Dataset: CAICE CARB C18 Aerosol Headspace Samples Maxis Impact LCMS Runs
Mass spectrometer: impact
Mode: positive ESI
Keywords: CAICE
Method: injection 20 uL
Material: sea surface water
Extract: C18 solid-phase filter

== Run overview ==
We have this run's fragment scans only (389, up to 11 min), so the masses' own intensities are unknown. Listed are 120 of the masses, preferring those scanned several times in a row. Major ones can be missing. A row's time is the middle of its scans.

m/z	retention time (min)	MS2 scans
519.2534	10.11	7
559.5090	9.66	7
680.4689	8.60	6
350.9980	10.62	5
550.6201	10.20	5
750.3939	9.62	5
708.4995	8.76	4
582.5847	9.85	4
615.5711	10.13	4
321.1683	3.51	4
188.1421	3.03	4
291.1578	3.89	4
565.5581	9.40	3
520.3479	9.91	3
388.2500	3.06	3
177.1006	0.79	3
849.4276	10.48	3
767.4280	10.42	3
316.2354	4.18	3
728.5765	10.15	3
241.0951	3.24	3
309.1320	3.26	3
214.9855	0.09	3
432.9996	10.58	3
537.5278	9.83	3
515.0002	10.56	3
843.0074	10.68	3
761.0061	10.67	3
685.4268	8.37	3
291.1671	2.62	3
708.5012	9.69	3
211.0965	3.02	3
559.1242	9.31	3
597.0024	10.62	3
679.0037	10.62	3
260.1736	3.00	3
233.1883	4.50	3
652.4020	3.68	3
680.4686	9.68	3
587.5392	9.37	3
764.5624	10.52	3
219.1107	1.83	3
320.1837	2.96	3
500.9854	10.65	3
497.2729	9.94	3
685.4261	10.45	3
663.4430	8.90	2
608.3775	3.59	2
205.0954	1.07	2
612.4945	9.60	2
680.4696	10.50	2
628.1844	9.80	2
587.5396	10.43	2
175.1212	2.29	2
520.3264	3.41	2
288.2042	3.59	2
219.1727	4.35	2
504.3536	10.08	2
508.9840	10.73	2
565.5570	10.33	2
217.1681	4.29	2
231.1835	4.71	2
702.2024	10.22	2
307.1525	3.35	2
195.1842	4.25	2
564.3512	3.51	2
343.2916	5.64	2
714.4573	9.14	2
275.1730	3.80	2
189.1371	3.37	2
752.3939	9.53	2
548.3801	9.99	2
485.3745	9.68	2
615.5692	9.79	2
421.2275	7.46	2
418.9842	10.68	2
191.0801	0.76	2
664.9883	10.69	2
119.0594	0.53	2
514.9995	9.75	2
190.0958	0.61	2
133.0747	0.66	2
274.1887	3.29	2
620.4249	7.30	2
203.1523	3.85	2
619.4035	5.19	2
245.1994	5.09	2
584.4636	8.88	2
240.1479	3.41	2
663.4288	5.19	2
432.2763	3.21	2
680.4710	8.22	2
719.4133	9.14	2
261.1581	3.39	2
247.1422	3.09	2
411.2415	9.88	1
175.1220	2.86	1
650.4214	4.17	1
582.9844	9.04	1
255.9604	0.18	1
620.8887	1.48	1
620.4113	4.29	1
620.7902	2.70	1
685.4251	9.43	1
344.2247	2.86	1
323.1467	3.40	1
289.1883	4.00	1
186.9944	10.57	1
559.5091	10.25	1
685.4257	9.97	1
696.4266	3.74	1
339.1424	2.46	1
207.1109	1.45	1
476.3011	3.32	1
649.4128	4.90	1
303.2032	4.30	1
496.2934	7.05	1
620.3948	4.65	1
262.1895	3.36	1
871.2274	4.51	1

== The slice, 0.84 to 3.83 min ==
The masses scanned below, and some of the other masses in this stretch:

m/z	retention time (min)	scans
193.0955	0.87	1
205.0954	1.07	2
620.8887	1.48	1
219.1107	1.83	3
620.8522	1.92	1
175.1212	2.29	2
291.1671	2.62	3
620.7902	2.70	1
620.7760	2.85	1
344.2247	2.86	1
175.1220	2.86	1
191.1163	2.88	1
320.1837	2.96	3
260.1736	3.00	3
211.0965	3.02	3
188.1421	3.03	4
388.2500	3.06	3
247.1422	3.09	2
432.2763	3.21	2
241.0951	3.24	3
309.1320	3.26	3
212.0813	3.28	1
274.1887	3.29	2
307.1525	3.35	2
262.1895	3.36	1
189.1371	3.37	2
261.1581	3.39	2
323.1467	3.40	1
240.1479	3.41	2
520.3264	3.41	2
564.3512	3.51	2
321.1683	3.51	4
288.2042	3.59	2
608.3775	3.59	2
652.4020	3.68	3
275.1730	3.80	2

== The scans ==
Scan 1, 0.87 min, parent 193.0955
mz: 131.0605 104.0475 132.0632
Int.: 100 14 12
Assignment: Tentative composition C10H13N2O2+. A better scan would help confirm this. Estimated probability 0.70.
Annotated peaks:
m/z 131.0605 C8H7N2+ (C2H6O2 lost)

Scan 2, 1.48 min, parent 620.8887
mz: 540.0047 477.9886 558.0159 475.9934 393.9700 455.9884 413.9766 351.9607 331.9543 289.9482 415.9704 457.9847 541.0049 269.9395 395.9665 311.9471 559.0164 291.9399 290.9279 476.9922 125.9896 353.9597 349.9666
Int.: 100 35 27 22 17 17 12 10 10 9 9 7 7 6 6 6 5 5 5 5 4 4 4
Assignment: Reads as inorganic or metal-containing ion. Estimated probability 0.80.

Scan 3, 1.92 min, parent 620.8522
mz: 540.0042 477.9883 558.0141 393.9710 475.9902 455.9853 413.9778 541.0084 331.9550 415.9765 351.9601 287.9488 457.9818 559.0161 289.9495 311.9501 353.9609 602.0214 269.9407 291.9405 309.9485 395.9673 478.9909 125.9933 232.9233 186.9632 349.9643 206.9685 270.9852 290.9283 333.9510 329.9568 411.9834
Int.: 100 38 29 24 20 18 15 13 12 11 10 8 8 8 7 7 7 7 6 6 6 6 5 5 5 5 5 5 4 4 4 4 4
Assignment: Reads as inorganic or metal-containing ion. Estimated probability 0.80.

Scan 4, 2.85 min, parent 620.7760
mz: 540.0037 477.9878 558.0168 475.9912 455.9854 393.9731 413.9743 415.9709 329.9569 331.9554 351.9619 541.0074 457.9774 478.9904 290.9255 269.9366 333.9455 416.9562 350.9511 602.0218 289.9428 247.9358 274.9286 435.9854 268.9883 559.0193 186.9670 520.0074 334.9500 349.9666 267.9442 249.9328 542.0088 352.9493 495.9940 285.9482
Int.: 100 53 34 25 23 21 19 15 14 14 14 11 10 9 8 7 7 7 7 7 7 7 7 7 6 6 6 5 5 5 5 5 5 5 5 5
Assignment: Reads as inorganic or metal-containing ion. Estimated probability 0.80.

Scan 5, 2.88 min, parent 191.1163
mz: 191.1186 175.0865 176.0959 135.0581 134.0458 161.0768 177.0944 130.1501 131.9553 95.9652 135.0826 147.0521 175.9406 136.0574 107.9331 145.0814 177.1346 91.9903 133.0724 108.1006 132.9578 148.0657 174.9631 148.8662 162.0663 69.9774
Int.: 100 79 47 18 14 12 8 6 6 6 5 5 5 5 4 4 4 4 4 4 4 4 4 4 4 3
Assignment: Tentative composition C11H15N2O+. Estimated probability 0.60.
Annotated peaks:
m/z 191.1186 precursor
m/z 175.0865 C10H11N2O+ (CH4 lost)

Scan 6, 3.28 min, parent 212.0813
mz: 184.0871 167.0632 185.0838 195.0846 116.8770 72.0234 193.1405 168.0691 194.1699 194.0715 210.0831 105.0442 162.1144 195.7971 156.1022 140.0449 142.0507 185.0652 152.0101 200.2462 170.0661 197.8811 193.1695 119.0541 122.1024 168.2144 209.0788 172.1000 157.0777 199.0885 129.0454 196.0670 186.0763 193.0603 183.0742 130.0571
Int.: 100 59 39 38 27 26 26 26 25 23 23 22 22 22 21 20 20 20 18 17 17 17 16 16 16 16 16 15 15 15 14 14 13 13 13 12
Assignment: C12H10N3O+; most likely C12H9N3O as [M+H]+. No structure assigned.

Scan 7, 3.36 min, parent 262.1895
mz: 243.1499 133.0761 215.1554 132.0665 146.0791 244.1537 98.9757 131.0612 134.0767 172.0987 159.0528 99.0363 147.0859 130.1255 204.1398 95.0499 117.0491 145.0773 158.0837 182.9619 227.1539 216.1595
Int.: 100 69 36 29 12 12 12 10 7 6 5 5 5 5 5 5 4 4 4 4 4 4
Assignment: Tentative formulas, best first: C15H24N3O+, score 0.59. Top candidate: [M+H]+ of C15H23N3O. Under C15H24N3O+: assigned product ions: 227.1539 C15H19N2+, 215.1554 C14H19N2+, 204.1398 C13H18NO+, 145.0773 C9H9N2+, 133.0761 C8H9N2+, 131.0612 C8H7N2+, 95.0499 C6H7O+.

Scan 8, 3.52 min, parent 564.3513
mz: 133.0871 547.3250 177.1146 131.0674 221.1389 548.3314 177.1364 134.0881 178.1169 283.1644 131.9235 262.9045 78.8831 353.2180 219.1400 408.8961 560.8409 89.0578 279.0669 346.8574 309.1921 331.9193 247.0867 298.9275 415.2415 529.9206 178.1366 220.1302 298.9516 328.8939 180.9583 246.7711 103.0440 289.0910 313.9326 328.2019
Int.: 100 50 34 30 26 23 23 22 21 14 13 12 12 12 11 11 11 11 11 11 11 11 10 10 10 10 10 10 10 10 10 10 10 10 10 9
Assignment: Tentative composition C24H54NO13+. Estimated probability 0.75.
Annotated peaks:
m/z 309.1921 C14H29O7+
m/z 289.0910 C12H17O8+
m/z 221.1389 C10H21O5+
m/z 219.1400 C14H19O2+
m/z 133.0871 C6H13O3+
m/z 89.0578 C4H9O2+

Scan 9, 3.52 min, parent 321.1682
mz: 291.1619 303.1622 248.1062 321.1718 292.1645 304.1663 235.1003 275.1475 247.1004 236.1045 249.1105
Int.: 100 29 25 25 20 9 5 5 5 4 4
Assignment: Reads as metal adduct ion. Estimated probability 0.63.

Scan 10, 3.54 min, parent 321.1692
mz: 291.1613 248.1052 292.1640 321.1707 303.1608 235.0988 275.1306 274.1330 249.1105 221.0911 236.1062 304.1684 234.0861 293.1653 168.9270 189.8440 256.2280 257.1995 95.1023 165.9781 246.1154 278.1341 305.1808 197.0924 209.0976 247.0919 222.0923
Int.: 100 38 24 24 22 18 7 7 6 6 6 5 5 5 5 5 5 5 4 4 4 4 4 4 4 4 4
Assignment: Reads as metal adduct ion. Estimated probability 0.63.

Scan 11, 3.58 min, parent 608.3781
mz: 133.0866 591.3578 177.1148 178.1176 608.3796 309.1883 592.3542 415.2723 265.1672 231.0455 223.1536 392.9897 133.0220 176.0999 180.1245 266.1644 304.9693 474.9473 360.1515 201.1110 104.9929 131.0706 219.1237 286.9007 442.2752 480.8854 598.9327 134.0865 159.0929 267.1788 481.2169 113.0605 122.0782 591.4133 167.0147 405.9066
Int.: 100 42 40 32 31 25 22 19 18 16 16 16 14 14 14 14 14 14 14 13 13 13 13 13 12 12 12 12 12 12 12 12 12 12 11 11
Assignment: Tentative composition C26H58NO14+. A better scan would help confirm this. Estimated probability 0.74.
Annotated peaks:
m/z 608.3796 precursor
m/z 592.3542 C25H54NO14+ (CH4 lost)
m/z 591.3578 C26H55O14+ (NH3 lost)
m/z 267.1788 C12H27O6+
m/z 223.1536 C10H23O5+
m/z 219.1237 C10H19O5+
m/z 201.1110 C10H17O4+
m/z 180.1245 C7H18NO4+
m/z 133.0866 C6H13O3+
m/z 131.0706 C6H11O3+
m/z 113.0605 C6H9O2+

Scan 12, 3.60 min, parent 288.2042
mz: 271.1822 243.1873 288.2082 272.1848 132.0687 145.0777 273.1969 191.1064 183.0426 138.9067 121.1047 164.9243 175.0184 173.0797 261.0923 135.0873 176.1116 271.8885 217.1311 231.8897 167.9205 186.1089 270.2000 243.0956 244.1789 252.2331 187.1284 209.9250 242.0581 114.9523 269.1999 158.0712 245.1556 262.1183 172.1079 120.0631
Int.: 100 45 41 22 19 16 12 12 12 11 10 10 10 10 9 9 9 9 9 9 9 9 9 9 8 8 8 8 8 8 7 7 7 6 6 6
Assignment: C17H26N3O+; most likely C17H25N3O as [M+H]+. No structure assigned. A better scan would help confirm this. Estimated probability 0.91.
Annotated peaks:
m/z 288.2082 precursor
m/z 271.1822 C17H23N2O+ (NH3 lost)
m/z 244.1789 C15H22N3+ (C2H4O lost)
m/z 243.1873 C16H23N2+ (CH3NO lost)
m/z 217.1311 C13H17N2O+ (C4H9N lost)
m/z 158.0712 C9H8N3+ (C8H18O lost)
m/z 145.0777 C9H9N2+ (C8H17NO lost)
Ranked candidates for C17H25N3O [M+H]+:
0.13 NC(=O)CCCCCCCCCc1nc2ccccc2[nH]1 (in silico)
0.87 not listed

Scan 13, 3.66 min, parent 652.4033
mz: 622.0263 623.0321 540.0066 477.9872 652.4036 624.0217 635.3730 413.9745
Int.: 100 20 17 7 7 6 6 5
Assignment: Tentative composition C28H62NO15+. A better scan would help confirm this. Much of the strong signal is not assigned to this ion.

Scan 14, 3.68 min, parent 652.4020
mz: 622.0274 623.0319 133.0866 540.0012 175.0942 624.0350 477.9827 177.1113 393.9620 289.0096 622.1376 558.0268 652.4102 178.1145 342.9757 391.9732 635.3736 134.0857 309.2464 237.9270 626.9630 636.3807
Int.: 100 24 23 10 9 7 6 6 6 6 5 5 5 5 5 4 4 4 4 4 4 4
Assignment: Tentative composition C28H62NO15+. A better scan would help confirm this. Much of the strong signal is not assigned to this ion.

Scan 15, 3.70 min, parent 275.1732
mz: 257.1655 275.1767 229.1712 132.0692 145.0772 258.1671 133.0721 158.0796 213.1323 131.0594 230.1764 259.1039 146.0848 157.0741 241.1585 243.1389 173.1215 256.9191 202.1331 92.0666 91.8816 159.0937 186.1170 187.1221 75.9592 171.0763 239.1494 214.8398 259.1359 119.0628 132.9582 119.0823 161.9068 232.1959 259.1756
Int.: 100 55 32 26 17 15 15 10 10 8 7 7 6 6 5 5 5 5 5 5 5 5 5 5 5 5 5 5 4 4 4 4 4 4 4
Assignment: [M+H]+ of C16H22N2O2; best candidate, uncertain: 9-(1H-benzimidazol-2-yl)nonanoic acid, O=C(O)CCCCCCCCc1nc2ccccc2[nH]1. Estimated probability 0.68.
Annotated peaks:
m/z 275.1767 precursor
m/z 257.1655 C16H21N2O+ (H2O lost)
m/z 229.1712 C15H21N2+ (CH2O2 lost)
m/z 187.1221 C12H15N2+ (C4H8O2 lost)
m/z 145.0772 C9H9N2+ (C7H14O2 lost)
m/z 131.0594 C8H7N2+ (C8H16O2 lost)
m/z 119.0823 C4H11N2O2+ (C12H12 lost)
Ranked candidates for C16H22N2O2 [M+H]+:
0.68 9-(1H-benzimidazol-2-yl)nonanoic acid, O=C(O)CCCCCCCCc1nc2ccccc2[nH]1
0.32 not listed

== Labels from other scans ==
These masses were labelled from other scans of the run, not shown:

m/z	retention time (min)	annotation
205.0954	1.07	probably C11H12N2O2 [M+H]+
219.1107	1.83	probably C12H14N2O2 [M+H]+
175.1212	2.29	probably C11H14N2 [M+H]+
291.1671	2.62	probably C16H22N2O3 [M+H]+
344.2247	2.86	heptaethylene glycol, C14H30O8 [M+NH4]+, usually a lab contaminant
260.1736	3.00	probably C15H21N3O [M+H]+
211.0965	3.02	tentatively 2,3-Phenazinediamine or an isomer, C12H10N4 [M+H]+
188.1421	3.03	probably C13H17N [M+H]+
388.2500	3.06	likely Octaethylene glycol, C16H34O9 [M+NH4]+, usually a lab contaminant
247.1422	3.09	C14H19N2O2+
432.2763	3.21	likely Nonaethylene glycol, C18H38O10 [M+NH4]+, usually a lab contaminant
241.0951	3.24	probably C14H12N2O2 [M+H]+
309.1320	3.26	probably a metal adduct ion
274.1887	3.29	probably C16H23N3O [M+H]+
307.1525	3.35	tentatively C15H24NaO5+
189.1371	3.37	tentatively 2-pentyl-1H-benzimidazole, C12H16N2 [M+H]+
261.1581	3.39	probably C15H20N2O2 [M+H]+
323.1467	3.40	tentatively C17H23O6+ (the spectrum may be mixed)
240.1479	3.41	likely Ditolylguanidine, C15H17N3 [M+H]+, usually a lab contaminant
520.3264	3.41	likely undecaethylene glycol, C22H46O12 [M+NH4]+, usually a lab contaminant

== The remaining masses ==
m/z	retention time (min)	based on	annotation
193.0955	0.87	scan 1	tentatively C10H13N2O2+
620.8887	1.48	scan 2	probably an inorganic or metal-containing ion
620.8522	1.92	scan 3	probably an inorganic or metal-containing ion
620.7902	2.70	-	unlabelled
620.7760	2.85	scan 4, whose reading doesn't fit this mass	unlabelled
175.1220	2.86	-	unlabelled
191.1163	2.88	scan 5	tentatively C11H15N2O+
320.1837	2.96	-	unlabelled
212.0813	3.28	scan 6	probably C12H9N3O [M+H]+
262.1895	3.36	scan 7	unlabelled
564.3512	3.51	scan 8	tentatively C24H54NO13+, in a PEG-type series, so probably a contaminant
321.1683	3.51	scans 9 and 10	probably a metal adduct ion
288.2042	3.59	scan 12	probably C17H25N3O [M+H]+
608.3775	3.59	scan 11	tentatively C26H58NO14+, in a PEG-type series, so probably a contaminant
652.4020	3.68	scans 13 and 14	tentatively C28H62NO15+ (the spectrum may be mixed), in a PEG-type series, so probably a contaminant
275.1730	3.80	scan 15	tentatively 9-(1H-benzimidazol-2-yl)nonanoic acid, C16H22N2O2 [M+H]+